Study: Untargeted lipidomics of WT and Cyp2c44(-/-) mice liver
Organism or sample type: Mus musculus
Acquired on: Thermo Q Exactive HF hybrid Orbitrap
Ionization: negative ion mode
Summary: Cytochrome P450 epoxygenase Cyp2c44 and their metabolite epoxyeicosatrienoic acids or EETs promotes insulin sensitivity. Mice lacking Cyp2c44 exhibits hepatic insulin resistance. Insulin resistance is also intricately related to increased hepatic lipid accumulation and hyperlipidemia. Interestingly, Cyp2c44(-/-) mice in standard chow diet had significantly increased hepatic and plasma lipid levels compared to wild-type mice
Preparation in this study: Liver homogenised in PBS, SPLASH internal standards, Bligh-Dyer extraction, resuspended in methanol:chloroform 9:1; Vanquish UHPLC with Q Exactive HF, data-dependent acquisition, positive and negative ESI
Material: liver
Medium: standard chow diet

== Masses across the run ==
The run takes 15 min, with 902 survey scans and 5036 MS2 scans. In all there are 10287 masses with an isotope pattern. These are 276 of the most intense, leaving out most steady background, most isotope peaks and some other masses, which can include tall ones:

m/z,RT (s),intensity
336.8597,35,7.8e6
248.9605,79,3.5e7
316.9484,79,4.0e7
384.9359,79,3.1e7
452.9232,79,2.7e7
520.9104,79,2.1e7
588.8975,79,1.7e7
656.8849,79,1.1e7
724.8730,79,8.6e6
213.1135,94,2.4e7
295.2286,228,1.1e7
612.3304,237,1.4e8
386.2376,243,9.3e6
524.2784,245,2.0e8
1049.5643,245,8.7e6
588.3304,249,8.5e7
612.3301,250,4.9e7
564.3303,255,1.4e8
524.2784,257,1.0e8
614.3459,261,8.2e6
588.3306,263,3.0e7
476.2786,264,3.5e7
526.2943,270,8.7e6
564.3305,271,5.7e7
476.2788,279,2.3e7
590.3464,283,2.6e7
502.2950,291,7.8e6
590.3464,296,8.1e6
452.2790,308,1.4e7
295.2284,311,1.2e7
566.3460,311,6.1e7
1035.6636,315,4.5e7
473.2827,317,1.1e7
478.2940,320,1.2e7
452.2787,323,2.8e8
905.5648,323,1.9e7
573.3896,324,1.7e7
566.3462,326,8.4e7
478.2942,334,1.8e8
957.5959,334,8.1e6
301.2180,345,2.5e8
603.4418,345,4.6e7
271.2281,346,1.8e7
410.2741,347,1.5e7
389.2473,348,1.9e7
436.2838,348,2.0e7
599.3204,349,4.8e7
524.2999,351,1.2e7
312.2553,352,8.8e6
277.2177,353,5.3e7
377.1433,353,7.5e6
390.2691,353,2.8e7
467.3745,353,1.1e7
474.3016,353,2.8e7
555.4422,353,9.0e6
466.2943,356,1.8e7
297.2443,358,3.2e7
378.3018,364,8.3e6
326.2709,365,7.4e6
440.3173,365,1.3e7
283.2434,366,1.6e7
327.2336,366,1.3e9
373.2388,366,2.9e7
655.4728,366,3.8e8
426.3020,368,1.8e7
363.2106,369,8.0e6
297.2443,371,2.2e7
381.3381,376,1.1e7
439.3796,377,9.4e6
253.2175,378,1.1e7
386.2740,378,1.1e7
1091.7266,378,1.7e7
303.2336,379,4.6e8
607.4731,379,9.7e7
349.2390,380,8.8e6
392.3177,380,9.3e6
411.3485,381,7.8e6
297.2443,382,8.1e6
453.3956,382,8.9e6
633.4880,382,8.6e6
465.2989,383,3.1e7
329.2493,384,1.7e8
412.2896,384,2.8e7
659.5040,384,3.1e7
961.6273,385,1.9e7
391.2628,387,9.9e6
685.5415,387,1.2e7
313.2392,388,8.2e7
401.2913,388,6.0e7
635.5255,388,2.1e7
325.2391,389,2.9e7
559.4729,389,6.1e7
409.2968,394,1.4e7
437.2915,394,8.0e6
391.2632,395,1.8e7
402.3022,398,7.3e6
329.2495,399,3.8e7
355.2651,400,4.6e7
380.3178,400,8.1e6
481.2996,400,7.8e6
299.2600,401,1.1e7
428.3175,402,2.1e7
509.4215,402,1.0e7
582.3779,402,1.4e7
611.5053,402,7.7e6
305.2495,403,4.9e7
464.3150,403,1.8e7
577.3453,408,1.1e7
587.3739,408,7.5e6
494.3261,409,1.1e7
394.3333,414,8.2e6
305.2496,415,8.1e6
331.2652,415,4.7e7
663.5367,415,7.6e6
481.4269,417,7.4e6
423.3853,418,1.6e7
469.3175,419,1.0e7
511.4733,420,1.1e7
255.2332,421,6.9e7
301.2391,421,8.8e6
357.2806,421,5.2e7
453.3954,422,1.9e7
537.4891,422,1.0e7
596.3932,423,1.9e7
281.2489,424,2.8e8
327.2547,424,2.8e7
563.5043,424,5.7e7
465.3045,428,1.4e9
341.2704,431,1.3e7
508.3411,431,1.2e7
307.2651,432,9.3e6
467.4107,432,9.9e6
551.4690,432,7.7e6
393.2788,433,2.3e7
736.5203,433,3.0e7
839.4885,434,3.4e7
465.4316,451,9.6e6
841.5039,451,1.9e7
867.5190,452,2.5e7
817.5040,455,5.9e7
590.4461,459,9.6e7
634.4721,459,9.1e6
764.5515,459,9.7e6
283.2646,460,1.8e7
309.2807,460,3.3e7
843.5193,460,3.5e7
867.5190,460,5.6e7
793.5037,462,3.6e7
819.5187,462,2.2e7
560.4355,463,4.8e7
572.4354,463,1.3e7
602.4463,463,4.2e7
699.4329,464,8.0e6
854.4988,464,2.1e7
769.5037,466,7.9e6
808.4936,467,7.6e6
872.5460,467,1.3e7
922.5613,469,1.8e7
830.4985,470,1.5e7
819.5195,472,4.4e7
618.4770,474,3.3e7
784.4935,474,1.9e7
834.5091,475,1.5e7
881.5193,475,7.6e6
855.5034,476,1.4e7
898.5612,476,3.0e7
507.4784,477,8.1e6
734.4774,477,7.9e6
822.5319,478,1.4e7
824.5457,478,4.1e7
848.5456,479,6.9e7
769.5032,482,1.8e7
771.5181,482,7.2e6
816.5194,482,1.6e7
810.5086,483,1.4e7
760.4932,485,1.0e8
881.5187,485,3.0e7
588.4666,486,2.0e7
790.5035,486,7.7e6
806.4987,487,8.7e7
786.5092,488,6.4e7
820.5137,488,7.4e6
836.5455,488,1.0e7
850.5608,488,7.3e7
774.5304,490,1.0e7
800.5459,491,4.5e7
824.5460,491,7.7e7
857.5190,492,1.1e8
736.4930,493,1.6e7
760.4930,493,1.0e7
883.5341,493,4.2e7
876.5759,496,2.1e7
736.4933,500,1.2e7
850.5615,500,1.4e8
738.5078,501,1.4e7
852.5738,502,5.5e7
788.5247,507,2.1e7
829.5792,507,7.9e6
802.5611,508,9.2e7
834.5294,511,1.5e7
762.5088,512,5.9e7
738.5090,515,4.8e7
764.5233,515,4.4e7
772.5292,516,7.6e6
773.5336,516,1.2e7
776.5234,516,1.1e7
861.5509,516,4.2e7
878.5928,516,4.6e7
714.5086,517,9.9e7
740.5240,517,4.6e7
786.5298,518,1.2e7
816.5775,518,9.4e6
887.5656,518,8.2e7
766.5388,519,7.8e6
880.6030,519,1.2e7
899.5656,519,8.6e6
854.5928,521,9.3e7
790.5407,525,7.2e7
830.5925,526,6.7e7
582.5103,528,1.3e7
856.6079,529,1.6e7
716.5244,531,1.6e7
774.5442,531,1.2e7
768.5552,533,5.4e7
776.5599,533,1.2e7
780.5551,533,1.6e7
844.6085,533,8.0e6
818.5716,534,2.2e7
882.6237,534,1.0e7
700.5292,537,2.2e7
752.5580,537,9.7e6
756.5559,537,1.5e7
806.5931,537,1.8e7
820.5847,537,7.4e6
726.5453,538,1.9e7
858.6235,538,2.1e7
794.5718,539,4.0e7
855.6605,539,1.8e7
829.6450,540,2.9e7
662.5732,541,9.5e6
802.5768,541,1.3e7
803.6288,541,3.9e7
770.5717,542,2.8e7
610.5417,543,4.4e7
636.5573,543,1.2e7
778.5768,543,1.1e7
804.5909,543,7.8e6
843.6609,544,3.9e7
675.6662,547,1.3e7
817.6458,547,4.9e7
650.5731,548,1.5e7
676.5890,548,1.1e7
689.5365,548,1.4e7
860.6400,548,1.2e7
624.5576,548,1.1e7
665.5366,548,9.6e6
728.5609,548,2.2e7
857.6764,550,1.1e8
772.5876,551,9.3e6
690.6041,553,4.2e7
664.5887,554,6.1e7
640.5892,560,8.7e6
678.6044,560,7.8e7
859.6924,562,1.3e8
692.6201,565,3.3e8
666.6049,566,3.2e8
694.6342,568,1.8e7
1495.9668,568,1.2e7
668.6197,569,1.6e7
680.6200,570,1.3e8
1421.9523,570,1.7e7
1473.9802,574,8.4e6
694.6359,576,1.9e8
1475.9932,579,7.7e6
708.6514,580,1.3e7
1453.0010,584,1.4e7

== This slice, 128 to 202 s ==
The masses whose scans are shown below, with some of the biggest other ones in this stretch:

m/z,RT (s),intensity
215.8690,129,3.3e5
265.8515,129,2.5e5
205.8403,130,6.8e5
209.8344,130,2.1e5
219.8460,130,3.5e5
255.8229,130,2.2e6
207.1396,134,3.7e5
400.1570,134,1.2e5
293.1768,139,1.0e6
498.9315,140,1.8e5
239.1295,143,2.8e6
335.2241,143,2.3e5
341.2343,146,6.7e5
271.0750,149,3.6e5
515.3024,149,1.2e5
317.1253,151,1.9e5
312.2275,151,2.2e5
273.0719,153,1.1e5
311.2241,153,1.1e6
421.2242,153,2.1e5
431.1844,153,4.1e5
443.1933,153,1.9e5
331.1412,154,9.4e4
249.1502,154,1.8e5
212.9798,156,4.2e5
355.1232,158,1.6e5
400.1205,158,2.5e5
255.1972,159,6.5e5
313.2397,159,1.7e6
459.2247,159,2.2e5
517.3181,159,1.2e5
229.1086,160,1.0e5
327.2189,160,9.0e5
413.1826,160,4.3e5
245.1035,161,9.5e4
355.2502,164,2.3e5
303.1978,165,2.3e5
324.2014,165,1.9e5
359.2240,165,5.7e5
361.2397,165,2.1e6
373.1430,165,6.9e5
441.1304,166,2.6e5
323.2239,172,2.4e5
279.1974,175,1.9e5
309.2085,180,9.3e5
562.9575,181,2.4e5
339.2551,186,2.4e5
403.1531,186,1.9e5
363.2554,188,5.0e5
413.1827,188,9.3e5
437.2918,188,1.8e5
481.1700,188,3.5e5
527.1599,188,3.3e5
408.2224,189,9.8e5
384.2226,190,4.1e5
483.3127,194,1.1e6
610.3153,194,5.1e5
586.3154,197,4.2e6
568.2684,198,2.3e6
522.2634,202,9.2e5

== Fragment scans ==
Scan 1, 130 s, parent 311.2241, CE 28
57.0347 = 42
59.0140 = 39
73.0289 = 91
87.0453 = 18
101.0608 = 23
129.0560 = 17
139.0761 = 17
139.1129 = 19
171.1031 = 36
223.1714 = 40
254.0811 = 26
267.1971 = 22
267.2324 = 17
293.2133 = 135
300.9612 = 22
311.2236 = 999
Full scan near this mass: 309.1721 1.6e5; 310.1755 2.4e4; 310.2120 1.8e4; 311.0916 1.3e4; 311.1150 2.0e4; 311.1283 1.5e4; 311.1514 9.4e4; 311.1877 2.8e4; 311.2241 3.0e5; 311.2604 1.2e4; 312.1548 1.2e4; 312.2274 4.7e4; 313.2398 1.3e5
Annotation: Best ion formula, uncertain: C18H31O4-. (p = 0.80).
Annotated peaks:
57.0347: C3H5O-
59.0140: C2H3O2-
73.0289: C3H5O2-
87.0453: C4H7O2-
101.0608: C5H9O2-
129.0560: C6H9O3-
139.0761: C8H11O2-
139.1129: C9H15O-
171.1031: C9H15O3-
223.1714: C14H23O2-
267.1971: C16H27O3-
267.2324: C17H31O2-
293.2133: C18H29O3-
311.2236: C18H31O4- (precursor)

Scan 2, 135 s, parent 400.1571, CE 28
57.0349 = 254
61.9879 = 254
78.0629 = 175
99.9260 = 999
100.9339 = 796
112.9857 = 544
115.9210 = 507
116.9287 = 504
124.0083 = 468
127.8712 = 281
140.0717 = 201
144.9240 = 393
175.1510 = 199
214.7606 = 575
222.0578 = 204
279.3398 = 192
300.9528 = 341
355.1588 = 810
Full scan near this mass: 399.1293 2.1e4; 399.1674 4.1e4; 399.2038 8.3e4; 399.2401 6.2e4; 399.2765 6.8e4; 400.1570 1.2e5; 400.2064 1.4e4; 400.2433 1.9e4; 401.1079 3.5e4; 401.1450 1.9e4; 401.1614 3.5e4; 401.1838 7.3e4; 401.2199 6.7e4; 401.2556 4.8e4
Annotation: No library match. Formula: undetermined. Low-mass fragments fit 140.0717 C7H10NO2-, 57.0349 C3H5O-.

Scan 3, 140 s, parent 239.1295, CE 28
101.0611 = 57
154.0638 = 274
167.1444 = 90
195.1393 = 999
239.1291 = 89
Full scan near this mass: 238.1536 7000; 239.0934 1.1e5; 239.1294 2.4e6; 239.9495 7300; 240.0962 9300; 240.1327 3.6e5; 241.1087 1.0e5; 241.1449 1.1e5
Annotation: Composition C13H19O4-; not identified further. (p = 0.99).
Annotated peaks:
101.0611: C5H9O2-
154.0638: C8H10O3-•
167.1444: C11H19O-
195.1393: C12H19O2-
239.1291: C13H19O4- (precursor)

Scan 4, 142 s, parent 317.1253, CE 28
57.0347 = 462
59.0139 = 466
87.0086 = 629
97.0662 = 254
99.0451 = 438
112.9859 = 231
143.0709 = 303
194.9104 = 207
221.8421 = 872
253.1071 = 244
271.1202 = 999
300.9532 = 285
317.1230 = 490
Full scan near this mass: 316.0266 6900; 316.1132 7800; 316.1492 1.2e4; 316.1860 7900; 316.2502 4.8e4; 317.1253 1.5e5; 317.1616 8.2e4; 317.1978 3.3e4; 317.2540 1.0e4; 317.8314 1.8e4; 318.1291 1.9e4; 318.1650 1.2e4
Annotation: Composition C14H21O8-; not identified further. (p = 0.94).
Annotated peaks:
57.0347: C3H5O-
59.0139: C2H3O2-
87.0086: C3H3O3-
97.0662: C6H9O-
99.0451: C5H7O2-
143.0709: C7H11O3-
271.1202: C13H19O6-
317.1230: C14H21O8- (precursor)

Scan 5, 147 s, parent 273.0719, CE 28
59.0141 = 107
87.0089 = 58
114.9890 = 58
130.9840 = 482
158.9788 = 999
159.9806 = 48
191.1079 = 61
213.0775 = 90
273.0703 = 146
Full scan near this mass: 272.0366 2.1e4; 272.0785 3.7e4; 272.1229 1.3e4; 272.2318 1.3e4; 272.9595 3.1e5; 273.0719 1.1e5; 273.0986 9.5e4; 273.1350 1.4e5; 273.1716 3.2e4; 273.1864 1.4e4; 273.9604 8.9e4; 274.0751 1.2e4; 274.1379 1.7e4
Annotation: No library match. Formula: undetermined. Low-mass fragments fit 87.0089 C3H3O3-, 59.0141 C2H3O2-. The spectrum may be mixed.

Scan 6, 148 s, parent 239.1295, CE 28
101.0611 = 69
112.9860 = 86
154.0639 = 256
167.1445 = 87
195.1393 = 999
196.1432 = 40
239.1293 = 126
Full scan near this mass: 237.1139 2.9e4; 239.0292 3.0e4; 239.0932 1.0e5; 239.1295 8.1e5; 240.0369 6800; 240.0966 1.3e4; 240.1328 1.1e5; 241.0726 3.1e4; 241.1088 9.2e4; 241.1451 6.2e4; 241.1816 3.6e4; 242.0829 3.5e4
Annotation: Composition C13H19O4-; not identified further. (p = 0.99).
Annotated peaks:
101.0611: C5H9O2-
154.0639: C8H10O3-•
167.1445: C11H19O-
195.1393: C12H19O2-
239.1293: C13H19O4- (precursor)

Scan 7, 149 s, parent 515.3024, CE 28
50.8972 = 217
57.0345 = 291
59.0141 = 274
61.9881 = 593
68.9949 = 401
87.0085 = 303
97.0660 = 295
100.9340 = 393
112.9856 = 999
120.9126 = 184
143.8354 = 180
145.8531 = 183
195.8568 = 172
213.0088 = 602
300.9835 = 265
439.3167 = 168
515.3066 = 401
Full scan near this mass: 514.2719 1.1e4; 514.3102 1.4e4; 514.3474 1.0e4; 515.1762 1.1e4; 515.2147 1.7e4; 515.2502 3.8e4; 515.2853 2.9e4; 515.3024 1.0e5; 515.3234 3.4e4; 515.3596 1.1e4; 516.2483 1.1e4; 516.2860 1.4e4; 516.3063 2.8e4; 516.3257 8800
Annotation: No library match. Formula: undetermined. Low-mass fragments fit 97.0660 C6H9O-, 87.0085 C3H3O3-, 59.0141 C2H3O2-, 57.0345 C3H5O-. The spectrum may be mixed.

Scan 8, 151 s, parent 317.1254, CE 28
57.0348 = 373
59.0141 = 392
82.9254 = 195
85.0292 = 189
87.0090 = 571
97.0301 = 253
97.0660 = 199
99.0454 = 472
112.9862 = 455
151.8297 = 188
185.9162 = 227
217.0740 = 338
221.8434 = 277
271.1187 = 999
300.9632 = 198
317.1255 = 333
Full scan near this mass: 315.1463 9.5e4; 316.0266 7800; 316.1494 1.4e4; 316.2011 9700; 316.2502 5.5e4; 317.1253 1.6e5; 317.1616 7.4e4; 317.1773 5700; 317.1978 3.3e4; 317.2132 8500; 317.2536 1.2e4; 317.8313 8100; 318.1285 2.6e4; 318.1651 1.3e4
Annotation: Composition C14H21O8-; not identified further. (p = 0.94).
Annotated peaks:
57.0348: C3H5O-
59.0141: C2H3O2-
85.0292: C4H5O2-
87.0090: C3H3O3-
97.0301: C5H5O2-
97.0660: C6H9O-
99.0454: C5H7O2-
271.1187: C13H19O6-
317.1255: C14H21O8- (precursor)

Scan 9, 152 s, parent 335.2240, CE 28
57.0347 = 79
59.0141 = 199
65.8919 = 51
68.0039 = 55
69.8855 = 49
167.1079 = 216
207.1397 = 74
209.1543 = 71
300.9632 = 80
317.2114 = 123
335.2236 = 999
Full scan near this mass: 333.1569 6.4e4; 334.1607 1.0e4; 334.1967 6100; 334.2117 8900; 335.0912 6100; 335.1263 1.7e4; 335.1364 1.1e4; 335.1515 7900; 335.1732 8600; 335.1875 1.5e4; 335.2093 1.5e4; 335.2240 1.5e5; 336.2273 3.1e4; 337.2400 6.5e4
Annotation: Best ion formula, uncertain: C20H31O4-. (p = 0.80).
Annotated peaks:
57.0347: C3H5O-
59.0141: C2H3O2-
167.1079: C10H15O2-
207.1397: C13H19O2-
209.1543: C13H21O2-
317.2114: C20H29O3-
335.2236: C20H31O4- (precursor)

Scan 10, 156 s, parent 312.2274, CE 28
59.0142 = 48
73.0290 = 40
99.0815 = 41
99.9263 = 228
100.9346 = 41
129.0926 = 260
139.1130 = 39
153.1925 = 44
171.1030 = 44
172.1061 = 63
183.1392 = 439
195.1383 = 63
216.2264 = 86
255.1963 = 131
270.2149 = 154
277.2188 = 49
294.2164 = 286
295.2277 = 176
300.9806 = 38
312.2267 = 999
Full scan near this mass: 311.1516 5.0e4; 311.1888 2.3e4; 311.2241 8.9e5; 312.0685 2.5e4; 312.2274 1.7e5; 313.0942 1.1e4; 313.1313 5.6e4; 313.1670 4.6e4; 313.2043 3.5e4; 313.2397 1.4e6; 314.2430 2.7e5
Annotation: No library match. Formula: undetermined. Mass differences fit H2O to 294.2164. Low-mass fragments fit 129.0926 C7H13O2-, 99.0815 C6H11O-, 73.0290 C3H5O2-, 59.0142 C2H3O2-.

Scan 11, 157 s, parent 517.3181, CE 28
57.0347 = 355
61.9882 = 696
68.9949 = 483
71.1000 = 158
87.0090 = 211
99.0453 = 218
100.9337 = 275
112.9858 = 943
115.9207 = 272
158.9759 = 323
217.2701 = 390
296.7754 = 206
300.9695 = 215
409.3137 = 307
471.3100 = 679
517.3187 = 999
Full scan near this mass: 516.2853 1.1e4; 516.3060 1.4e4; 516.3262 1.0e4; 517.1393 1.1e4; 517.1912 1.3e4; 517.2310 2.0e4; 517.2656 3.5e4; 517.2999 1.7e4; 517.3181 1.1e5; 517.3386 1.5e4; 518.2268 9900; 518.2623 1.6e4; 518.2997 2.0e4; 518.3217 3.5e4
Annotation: Best ion formula, uncertain: C30H45O7-. Some main peaks are unassigned, so the spectrum may be mixed. The spectrum may be mixed.

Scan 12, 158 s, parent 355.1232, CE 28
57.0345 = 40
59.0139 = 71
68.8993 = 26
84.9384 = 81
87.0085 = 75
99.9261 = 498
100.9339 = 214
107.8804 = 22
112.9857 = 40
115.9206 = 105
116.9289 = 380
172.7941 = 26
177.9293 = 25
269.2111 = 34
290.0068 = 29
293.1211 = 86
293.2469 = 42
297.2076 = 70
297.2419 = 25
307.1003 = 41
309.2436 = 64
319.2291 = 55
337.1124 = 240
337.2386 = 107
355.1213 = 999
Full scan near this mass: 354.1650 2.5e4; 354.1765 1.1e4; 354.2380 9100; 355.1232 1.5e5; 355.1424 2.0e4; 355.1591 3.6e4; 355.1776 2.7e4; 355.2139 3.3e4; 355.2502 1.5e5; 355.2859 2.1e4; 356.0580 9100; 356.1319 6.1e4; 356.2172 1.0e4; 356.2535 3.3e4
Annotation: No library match. Formula: undetermined. Mass differences fit H2O to 337.1124. Low-mass fragments fit 87.0085 C3H3O3-, 59.0139 C2H3O2-, 57.0345 C3H5O-. The spectrum may be mixed.

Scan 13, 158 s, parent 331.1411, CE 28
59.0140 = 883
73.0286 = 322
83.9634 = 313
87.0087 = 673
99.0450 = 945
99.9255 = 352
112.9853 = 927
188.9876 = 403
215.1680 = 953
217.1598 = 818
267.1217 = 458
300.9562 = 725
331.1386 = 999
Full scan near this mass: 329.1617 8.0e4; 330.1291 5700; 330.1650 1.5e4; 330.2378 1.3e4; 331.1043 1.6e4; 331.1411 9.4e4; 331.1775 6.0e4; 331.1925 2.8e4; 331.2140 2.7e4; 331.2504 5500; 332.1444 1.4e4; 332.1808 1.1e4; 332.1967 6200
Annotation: Best ion formula, uncertain: C15H23O8-. The call may need more than this one scan. The spectrum may be mixed.

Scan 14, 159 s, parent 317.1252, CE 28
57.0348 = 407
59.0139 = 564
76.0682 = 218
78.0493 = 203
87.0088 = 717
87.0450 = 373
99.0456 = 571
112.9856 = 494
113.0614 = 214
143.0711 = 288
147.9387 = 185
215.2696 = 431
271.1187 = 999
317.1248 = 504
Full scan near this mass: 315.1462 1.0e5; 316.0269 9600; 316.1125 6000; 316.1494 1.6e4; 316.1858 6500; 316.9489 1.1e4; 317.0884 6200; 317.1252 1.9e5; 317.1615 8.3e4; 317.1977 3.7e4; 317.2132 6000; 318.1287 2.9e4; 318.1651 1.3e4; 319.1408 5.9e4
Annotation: Composition C14H21O8-; not identified further. (p = 0.94).
Annotated peaks:
57.0348: C3H5O-
59.0139: C2H3O2-
87.0088: C3H3O3-
87.0450: C4H7O2-
99.0456: C5H7O2-
113.0614: C6H9O2-
143.0711: C7H11O3-
271.1187: C13H19O6-
317.1248: C14H21O8- (precursor)

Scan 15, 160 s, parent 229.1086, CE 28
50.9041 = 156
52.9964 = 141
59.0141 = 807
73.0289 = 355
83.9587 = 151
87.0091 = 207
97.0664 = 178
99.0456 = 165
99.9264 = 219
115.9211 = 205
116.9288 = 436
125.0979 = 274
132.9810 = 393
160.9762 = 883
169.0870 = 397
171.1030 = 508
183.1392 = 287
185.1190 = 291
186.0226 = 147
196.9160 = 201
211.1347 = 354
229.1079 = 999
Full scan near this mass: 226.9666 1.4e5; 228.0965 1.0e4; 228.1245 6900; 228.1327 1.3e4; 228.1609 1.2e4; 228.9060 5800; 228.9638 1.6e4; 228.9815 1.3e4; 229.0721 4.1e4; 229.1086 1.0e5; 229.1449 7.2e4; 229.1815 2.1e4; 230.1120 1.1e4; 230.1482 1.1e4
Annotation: Best ion formula, uncertain: C11H17O5-. The spectrum may be mixed.

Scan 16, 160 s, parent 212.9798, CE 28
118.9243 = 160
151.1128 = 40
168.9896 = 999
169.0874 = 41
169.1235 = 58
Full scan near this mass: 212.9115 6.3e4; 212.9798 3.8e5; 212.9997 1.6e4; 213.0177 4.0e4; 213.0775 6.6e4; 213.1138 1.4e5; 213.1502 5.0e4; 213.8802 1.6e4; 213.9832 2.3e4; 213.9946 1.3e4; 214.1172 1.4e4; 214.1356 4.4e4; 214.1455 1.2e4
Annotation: [M-H]- of C4HF7O2; probably PFBA, O=C(O)C(F)(F)C(F)(F)C(F)(F)F or a near isomer. (p = 0.84) The spectrum may be mixed.
Structure candidates for C4HF7O2 [M-H]-, most likely first:
PFBA, O=C(O)C(F)(F)C(F)(F)C(F)(F)F: 0.48
other: 0.52
Annotated peaks:
168.9896: C3F7-

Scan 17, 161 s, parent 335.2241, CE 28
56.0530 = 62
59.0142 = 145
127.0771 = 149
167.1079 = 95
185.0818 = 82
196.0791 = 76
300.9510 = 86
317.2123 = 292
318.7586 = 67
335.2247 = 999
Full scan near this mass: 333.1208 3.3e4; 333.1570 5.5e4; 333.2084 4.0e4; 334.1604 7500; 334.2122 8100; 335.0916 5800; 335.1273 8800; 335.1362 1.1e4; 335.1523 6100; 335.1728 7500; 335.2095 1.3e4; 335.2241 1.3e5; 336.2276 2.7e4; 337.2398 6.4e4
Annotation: Composition C20H31O4-; not identified further. (p = 0.93).
Annotated peaks:
59.0142: C2H3O2-
127.0771: C7H11O2-
167.1079: C10H15O2-
185.0818: C9H13O4-
317.2123: C20H29O3-
335.2247: C20H31O4- (precursor)

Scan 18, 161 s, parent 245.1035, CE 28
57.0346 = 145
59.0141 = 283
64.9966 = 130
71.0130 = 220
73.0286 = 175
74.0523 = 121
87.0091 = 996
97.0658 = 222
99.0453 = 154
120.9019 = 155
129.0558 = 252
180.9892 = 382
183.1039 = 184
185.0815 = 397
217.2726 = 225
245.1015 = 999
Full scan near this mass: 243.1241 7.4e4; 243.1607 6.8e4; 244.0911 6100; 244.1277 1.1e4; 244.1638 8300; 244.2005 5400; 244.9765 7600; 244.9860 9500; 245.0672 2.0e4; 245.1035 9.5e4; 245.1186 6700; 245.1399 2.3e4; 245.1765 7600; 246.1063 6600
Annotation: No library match. Formula: undetermined. Mass differences fit C2H4O2 to 185.0815, C6H10O4 to 99.0453. Low-mass fragments fit 129.0558 C6H9O3-, 99.0453 C5H7O2-, 97.0658 C6H9O-, 87.0091 C3H3O3-, 59.0141 C2H3O2-, 57.0346 C3H5O-.

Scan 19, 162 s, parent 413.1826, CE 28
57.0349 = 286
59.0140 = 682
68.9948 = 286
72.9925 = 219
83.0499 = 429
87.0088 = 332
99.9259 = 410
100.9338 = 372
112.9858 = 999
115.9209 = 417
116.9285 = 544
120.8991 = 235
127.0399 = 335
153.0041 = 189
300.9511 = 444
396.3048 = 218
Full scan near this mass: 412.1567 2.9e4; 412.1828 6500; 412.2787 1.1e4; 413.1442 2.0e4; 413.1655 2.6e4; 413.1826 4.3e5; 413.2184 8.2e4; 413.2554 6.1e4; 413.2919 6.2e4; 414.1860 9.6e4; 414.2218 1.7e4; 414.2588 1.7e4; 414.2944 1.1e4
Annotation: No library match. Formula: undetermined. Low-mass fragments fit 87.0088 C3H3O3-, 59.0140 C2H3O2-, 57.0349 C3H5O-.

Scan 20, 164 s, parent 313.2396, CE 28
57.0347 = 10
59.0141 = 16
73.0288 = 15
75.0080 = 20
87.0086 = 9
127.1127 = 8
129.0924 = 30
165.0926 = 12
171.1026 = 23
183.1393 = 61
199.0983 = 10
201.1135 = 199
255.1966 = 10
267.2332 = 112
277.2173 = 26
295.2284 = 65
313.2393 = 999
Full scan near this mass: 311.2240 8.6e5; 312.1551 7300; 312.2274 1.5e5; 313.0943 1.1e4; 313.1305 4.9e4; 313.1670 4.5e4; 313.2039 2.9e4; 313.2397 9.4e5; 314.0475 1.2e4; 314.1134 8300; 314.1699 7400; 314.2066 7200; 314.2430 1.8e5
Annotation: Composition C18H33O4-; not identified further. (p = 1.00). Likely class: Fatty Acyls.
Annotated peaks:
57.0347: C3H5O-
59.0141: C2H3O2-
73.0288: C3H5O2-
75.0080: C2H3O3-
87.0086: C3H3O3-
127.1127: C8H15O-
129.0924: C7H13O2-
165.0926: C10H13O2-
171.1026: C9H15O3-
183.1393: C11H19O2-
199.0983: C10H15O4-
201.1135: C10H17O4-
255.1966: C15H27O3-
267.2332: C17H31O2-
277.2173: C18H29O2-
295.2284: C18H31O3-
313.2393: C18H33O4- (precursor)

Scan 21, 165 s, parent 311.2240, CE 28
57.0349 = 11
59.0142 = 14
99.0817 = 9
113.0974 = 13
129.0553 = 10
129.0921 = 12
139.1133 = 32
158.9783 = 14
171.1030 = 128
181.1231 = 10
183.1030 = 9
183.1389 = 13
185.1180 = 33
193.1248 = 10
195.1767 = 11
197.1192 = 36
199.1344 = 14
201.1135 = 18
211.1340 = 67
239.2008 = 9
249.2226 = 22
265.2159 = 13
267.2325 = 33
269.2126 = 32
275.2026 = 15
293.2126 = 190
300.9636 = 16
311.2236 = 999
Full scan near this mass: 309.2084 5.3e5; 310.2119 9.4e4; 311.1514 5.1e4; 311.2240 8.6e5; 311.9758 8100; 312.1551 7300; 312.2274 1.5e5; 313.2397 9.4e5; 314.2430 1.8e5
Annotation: Composition C18H31O4-; not identified further. (p = 1.00).
Annotated peaks:
57.0349: C3H5O-
59.0142: C2H3O2-
99.0817: C6H11O-
113.0974: C7H13O-
129.0553: C6H9O3-
129.0921: C7H13O2-
139.1133: C9H15O-
171.1030: C9H15O3-
181.1231: C11H17O2-
183.1030: C10H15O3-
183.1389: C11H19O2-
185.1180: C10H17O3-
195.1767: C13H23O-
197.1192: C11H17O3-
199.1344: C11H19O3-
201.1135: C10H17O4-
211.1340: C12H19O3-
249.2226: C17H29O-
267.2325: C17H31O2-
269.2126: C16H29O3-
275.2026: C18H27O2-
293.2126: C18H29O3-
311.2236: C18H31O4- (precursor)

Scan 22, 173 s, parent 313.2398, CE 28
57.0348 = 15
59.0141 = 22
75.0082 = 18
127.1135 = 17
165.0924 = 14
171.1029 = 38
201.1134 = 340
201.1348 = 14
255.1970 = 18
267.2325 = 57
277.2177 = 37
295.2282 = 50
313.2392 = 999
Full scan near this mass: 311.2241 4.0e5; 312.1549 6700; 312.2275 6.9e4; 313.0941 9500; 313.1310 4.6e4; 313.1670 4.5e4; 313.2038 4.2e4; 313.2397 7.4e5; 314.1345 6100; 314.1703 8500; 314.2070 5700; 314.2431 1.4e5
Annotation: Best ion formula, uncertain: C18H33O4-. (p = 0.80).
Annotated peaks:
57.0348: C3H5O-
59.0141: C2H3O2-
75.0082: C2H3O3-
127.1135: C8H15O-
165.0924: C10H13O2-
171.1029: C9H15O3-
201.1134: C10H17O4-
255.1970: C15H27O3-
267.2325: C17H31O2-
277.2177: C18H29O2-
295.2282: C18H31O3-
313.2392: C18H33O4- (precursor)

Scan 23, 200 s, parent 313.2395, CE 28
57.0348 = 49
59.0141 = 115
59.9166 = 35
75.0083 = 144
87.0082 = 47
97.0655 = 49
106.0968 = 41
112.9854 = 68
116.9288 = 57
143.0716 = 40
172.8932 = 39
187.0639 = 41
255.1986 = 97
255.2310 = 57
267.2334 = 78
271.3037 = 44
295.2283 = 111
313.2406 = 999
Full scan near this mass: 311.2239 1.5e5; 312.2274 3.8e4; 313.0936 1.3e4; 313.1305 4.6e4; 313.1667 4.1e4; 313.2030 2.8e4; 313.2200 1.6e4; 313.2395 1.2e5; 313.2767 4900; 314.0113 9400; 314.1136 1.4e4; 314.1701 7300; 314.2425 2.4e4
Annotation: Best ion formula, uncertain: C18H33O4-. (p = 0.79) The spectrum may be mixed.
Annotated peaks:
57.0348: C3H5O-
59.0141: C2H3O2-
75.0083: C2H3O3-
87.0082: C3H3O3-
97.0655: C6H9O-
143.0716: C7H11O3-
267.2334: C17H31O2-
295.2283: C18H31O3-
313.2406: C18H33O4- (precursor)

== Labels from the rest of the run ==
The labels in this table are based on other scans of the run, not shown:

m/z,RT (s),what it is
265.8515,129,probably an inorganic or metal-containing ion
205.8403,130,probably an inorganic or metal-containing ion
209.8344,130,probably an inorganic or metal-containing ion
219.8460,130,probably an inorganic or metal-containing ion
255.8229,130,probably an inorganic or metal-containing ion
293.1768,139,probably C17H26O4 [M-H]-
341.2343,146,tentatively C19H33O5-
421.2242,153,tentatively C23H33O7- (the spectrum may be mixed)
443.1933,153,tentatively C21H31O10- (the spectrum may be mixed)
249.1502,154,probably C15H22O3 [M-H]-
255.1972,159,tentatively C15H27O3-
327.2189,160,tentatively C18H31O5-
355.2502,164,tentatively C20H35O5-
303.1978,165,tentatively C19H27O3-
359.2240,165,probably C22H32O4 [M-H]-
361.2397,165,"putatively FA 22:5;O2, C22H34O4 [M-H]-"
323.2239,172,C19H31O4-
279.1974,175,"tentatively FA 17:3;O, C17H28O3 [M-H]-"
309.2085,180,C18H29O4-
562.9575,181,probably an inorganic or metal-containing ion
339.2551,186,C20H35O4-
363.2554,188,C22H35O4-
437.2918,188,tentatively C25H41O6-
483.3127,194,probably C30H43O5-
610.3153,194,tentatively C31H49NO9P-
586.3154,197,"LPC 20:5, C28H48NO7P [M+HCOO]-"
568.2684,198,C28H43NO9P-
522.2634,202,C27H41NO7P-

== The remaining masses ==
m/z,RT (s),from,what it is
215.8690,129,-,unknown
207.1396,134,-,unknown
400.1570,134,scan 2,unknown
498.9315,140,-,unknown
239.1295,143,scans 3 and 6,C13H19O4-
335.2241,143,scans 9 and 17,tentatively C20H31O4-
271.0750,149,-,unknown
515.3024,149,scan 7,unknown
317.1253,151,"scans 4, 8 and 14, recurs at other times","C14H21O8- (perhaps background, or a peak's tail)"
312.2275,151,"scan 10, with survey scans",probably an isotope peak of 311.2241
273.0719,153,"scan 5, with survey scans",probably an isotope peak of 271.0750
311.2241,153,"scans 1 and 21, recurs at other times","tentatively C18H31O4- (perhaps background, or a peak's tail)"
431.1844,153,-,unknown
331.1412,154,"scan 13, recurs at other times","tentatively C15H23O8- (the spectrum may be mixed) (perhaps background, or a peak's tail)"
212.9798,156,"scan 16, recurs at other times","likely PFBA or an isomer, C4HF7O2 [M-H]- (the spectrum may be mixed), usually a lab contaminant (perhaps background, or a peak's tail)"
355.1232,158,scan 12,unknown
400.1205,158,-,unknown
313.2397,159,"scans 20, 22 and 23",C18H33O4-
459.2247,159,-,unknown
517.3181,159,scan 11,tentatively C30H45O7- (the spectrum may be mixed)
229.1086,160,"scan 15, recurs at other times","tentatively C11H17O5- (the spectrum may be mixed) (perhaps background, or a peak's tail)"
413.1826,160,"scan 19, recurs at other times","unknown (perhaps background, or a peak's tail)"
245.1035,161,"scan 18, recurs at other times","unknown (perhaps background, or a peak's tail)"
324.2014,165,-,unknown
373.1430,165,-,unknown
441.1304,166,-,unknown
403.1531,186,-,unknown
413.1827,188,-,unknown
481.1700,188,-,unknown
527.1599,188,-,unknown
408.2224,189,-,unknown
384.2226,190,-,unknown